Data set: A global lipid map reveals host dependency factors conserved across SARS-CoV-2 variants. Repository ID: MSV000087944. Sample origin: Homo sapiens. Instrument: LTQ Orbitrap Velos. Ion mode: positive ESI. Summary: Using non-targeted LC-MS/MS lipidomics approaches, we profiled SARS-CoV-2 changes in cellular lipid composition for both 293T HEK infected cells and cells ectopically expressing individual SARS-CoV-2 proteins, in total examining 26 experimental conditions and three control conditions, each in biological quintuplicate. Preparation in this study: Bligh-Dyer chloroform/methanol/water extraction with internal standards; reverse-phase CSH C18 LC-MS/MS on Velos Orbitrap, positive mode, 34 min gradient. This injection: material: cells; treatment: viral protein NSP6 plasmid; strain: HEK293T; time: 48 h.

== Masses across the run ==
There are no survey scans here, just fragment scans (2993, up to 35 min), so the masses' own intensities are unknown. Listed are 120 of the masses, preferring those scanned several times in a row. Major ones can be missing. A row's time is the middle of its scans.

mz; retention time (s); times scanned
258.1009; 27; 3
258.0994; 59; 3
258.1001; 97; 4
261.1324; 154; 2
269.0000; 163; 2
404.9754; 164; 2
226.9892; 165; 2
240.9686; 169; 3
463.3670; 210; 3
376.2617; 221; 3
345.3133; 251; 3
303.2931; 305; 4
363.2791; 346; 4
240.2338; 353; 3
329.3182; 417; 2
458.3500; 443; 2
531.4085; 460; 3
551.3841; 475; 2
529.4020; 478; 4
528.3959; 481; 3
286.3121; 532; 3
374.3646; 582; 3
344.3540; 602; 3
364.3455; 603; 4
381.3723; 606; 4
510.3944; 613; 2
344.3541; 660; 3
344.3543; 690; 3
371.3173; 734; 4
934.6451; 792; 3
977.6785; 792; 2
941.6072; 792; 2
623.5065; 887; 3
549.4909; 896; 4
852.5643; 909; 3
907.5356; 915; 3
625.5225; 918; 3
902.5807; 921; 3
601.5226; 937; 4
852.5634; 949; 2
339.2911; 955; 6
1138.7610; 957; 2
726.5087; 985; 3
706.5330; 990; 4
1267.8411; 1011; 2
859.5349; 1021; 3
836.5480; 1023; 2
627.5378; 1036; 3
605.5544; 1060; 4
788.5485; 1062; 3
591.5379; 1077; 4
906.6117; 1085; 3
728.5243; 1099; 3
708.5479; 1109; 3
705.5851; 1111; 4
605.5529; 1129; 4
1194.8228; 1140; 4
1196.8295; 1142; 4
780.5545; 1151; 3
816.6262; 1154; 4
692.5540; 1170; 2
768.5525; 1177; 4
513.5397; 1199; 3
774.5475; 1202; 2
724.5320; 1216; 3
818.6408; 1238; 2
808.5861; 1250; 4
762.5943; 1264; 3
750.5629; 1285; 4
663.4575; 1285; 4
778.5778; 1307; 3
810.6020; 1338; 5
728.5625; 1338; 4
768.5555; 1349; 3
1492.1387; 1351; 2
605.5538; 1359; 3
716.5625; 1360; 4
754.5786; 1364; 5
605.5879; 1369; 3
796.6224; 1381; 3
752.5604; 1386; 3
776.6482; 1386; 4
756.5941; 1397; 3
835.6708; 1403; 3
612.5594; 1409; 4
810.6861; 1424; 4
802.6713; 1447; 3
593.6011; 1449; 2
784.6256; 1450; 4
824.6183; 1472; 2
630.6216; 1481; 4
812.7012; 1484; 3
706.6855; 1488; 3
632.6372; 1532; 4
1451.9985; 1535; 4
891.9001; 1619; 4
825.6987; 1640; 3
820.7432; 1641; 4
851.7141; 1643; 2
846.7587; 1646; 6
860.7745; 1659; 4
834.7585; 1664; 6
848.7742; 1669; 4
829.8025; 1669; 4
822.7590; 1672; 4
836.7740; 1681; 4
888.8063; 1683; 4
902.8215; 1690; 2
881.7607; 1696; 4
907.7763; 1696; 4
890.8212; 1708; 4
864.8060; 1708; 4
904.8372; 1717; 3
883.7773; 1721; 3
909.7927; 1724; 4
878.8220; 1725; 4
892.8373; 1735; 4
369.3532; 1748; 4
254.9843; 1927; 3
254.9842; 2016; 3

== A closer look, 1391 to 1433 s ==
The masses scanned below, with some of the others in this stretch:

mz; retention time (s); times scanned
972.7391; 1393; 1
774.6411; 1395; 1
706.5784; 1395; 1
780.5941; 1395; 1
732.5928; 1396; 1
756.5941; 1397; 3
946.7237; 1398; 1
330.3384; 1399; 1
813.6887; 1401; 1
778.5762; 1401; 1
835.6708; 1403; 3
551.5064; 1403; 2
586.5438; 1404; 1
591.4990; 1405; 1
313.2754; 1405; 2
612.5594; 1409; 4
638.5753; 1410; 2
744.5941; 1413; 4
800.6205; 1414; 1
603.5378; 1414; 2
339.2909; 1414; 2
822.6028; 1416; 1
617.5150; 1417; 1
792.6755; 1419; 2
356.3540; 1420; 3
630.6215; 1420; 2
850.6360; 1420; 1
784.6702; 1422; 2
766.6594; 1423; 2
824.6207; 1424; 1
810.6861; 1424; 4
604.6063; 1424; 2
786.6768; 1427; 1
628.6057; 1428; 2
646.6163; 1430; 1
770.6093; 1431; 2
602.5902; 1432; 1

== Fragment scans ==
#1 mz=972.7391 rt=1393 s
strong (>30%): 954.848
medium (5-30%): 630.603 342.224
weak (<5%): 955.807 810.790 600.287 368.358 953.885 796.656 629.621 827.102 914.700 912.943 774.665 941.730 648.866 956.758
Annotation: Best ion formula, uncertain: C54H102NO13+.

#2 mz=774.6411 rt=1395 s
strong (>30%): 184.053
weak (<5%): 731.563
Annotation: Likely the lipid PC O-36:1 (C44H88NO7P, [M+H]+).

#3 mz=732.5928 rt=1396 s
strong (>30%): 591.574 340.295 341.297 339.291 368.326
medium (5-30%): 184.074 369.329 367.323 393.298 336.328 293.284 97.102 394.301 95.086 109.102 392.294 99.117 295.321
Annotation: Best ion formula, uncertain: C41H83NO7P+. Class: Glycerophospholipids.
Peaks:
- 95.086 C7H11+
- 97.102 C7H13+
- 99.117 C7H15+
- 109.102 C8H13+
- 184.074 C5H15NO4P+
- 293.284 C20H37O+
- 336.328 C22H42NO+
- 339.291 C21H39O3+
- 367.323 C23H43O3+
- 392.294 C20H43NO4P+
- 591.574 C39H75O3+ (C2H8NO4P lost)

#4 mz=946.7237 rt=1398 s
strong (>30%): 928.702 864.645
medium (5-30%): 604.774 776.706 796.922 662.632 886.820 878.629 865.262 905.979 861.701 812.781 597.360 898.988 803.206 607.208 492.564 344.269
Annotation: Best ion formula, uncertain: C52H100NO13+.

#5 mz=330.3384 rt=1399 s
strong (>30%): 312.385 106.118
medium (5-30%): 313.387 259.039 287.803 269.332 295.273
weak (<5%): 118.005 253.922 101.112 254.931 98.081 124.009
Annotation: Best ion formula, uncertain: C20H44NO2+. Some main peaks are unassigned, so the spectrum may be mixed.

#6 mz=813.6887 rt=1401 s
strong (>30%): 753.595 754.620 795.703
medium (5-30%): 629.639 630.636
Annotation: Best ion formula, uncertain: C47H94N2O6P+. This scan alone may not settle the call. Some main peaks are unassigned, so the spectrum may be mixed.

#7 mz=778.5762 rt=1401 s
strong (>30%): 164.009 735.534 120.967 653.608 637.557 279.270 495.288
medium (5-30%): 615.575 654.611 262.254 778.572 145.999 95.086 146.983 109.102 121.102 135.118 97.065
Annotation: Ion C43H82NNaO7P+, likely [M+Na]+ of C43H82NO7P; structure open. Class: Glycerophospholipids.
Peaks:
- 95.086 C7H11+
- 97.065 C6H9O+
- 109.102 C8H13+
- 121.102 C9H13+
- 135.118 C10H15+
- 145.999 C2H6NNaO3P+
- 146.983 C2H5NaO4P+
- 164.009 C2H8NNaO4P+
- 262.254 C18H32N+
- 279.270 C19H35O+
- 495.288 C25H45NaO6P+
- 615.575 C41H75O3+ (C2H7NNaO4P lost)
- 735.534 C41H77NaO7P+ (C2H5N lost)
- 778.572 precursor

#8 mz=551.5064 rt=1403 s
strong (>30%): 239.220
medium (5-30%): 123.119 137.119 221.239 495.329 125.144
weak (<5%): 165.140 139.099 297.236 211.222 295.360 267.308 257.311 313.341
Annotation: The ion is C35H67O4+. This scan alone may not settle the call. Some main peaks are unassigned, so the spectrum may be mixed.

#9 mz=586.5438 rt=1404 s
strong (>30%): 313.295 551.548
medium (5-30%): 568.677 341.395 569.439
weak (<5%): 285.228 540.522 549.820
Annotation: The ion is C35H72NO5+. This scan alone may not settle the call.

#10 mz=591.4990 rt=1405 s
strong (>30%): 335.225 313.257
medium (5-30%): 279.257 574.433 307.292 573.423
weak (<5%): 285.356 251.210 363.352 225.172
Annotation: Best ion formula, uncertain: C35H68NaO5+. Another ion of the same compound would help confirm this.

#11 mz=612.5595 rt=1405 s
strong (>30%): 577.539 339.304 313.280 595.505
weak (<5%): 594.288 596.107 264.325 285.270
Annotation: The ion is C37H74NO5+. Some main peaks are unassigned, so the spectrum may be mixed.

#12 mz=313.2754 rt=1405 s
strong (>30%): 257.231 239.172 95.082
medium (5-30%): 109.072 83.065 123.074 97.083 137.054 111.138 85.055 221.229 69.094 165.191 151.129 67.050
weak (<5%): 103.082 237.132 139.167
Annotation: Best ion formula, uncertain: C19H37O3+. This scan alone may not settle the call. Some main peaks are unassigned, so the spectrum may be mixed.

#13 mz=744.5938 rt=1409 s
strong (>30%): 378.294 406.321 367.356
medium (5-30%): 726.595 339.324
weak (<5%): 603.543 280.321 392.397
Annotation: The ion is C42H83NO7P+. This scan alone may not settle the call.

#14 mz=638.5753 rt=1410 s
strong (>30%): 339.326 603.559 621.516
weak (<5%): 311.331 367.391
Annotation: Best ion formula, uncertain: C39H76NO5+.

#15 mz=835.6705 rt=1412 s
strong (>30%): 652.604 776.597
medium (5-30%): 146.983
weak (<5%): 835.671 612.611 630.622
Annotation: [M+Na]+ of SM 42:2;O2, C47H93N2O6P.
Peaks:
- 146.983 C2H5NaO4P+
- 776.597 C44H84NNaO6P+ (C3H9N lost)
- 835.671 precursor

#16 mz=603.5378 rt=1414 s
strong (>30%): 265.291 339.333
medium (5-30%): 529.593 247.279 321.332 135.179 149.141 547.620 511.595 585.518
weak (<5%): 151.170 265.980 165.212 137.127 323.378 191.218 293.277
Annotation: Best ion formula, uncertain: C39H71O4+.
Peaks:
- 265.291 C19H37+

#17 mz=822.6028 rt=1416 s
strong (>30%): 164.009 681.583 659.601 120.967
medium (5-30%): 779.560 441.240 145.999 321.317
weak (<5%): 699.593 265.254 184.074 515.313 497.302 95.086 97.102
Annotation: Ion C45H86NNaO8P+, likely [M+Na]+ of C45H86NO8P; structure open. Class: Glycerophospholipids.
Peaks:
- 145.999 C2H6NNaO3P+
- 164.009 C2H8NNaO4P+
- 265.254 C18H33O+
- 321.317 C22H41O+
- 441.240 C21H39NaO6P+
- 659.601 C43H79O4+ (C2H7NNaO4P lost)
- 681.583 C43H78NaO4+ (C2H8NO4P lost)
- 699.593 C43H80NaO5+ (C2H6NO3P lost)
- 779.560 C43H81NaO8P+ (C2H5N lost)

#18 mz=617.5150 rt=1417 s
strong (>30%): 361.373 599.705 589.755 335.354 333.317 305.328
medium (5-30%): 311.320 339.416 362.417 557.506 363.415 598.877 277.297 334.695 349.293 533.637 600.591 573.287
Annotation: Best ion formula, uncertain: C37H70NaO5+. Another ion of the same compound would help confirm this.

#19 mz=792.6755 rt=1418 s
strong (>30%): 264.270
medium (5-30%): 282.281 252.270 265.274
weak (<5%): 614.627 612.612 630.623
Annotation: Likely the lipid HexCer 42:2;O2 (C48H91NO8, [M+H-H2O]+).
Peaks:
- 252.270 C17H34N+
- 264.270 C18H34N+
- 282.281 C18H36NO+

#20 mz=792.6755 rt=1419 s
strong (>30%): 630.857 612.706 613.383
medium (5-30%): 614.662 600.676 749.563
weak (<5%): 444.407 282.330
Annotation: The ion is C48H90NO7+. This scan alone may not settle the call. Some main peaks are unassigned, so the spectrum may be mixed.

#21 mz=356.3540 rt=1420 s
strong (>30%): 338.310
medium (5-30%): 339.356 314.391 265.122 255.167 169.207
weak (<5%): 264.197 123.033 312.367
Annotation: The ion is C22H46NO2+. This scan alone may not settle the call. Some main peaks are unassigned, so the spectrum may be mixed.

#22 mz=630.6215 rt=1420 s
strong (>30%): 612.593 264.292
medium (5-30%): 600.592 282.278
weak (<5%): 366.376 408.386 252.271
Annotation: The ion is C42H80NO2+. This scan alone may not settle the call. Some main peaks are unassigned, so the spectrum may be mixed.

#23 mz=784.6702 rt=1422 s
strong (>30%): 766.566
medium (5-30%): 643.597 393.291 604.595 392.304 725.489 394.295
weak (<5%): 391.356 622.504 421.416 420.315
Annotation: Best ion formula, uncertain: C46H90NO8+. Some main peaks are unassigned, so the spectrum may be mixed.

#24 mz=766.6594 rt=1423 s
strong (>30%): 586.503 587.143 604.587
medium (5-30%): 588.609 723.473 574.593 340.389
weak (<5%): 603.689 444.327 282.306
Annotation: The ion is C46H88NO7+. This scan alone may not settle the call.

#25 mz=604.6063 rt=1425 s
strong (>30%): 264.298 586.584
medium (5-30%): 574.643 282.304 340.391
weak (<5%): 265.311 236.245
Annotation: Best ion formula, uncertain: C40H78NO2+. This scan alone may not settle the call. Some main peaks are unassigned, so the spectrum may be mixed.

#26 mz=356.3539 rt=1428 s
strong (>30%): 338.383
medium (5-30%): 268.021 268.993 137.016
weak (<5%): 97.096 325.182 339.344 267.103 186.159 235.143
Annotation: The ion is C22H46NO2+. Some main peaks are unassigned, so the spectrum may be mixed.

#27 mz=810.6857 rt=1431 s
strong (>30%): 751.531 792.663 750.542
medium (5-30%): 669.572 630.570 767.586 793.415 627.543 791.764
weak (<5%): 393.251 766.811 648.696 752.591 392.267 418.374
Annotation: Best ion formula, uncertain: C48H92NO8+.

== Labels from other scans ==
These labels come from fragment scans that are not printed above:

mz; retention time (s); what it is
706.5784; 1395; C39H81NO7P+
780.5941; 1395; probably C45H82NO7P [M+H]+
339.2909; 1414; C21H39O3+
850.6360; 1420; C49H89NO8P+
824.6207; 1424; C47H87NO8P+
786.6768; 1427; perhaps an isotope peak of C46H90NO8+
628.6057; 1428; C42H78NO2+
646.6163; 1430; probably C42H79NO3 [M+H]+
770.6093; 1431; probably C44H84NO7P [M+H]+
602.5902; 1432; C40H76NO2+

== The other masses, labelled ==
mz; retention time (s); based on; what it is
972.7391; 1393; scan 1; tentatively C54H102NO13+
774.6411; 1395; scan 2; likely PC O-36:1, C44H88NO7P [M+H]+
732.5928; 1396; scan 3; tentatively C41H83NO7P+
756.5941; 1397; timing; probably [M+H]+ of the molecule that gives 778.5762 (C43H82NO7P)
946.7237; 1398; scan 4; tentatively C52H100NO13+
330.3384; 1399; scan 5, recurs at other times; tentatively C20H44NO2+ (the spectrum may be mixed) (perhaps background, or a peak's tail)
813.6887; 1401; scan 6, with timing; probably [M+H]+ of the molecule that gives 835.6708 (SM 42:2;O2)
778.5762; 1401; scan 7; probably C43H82NO7P [M+Na]+
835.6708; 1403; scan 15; SM 42:2;O2, C47H93N2O6P [M+Na]+
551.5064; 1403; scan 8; probably C35H67O4+ (the spectrum may be mixed)
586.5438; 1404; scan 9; probably C35H72NO5+
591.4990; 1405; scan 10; tentatively C35H68NaO5+
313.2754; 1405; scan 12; tentatively C19H37O3+ (the spectrum may be mixed)
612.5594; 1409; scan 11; probably C37H74NO5+ (the spectrum may be mixed)
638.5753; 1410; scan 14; tentatively C39H76NO5+
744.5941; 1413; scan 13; probably C42H83NO7P+
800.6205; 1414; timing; probably [M+H]+ of the molecule that gives 822.6028 (C45H86NO8P)
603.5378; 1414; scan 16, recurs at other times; tentatively C39H71O4+ (perhaps background, or a peak's tail)
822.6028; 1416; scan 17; probably C45H86NO8P [M+Na]+
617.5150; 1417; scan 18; tentatively C37H70NaO5+
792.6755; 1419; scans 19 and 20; likely HexCer 42:2;O2, C48H91NO8 [M+H-H2O]+
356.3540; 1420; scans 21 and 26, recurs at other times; probably C22H46NO2+ (the spectrum may be mixed) (perhaps background, or a peak's tail)
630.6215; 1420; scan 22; probably C42H80NO2+ (the spectrum may be mixed)
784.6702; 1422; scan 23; tentatively C46H90NO8+ (the spectrum may be mixed)
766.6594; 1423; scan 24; probably C46H88NO7+
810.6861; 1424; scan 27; tentatively C48H92NO8+
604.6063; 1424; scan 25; tentatively C40H78NO2+ (the spectrum may be mixed)

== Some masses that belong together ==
- At 1401 s, 2 masses probably come from one molecule, C43H82NO7P: 778.5762 [M+Na]+ and 756.5941 [M+H]+.
- At 1403 s, 2 masses probably come from one molecule, SM 42:2;O2 (C47H93N2O6P): 835.6708 [M+Na]+ and 813.6887 [M+H]+.
- At 1416 s, 2 masses probably come from one molecule, C45H86NO8P: 822.6028 [M+Na]+ and 800.6205 [M+H]+.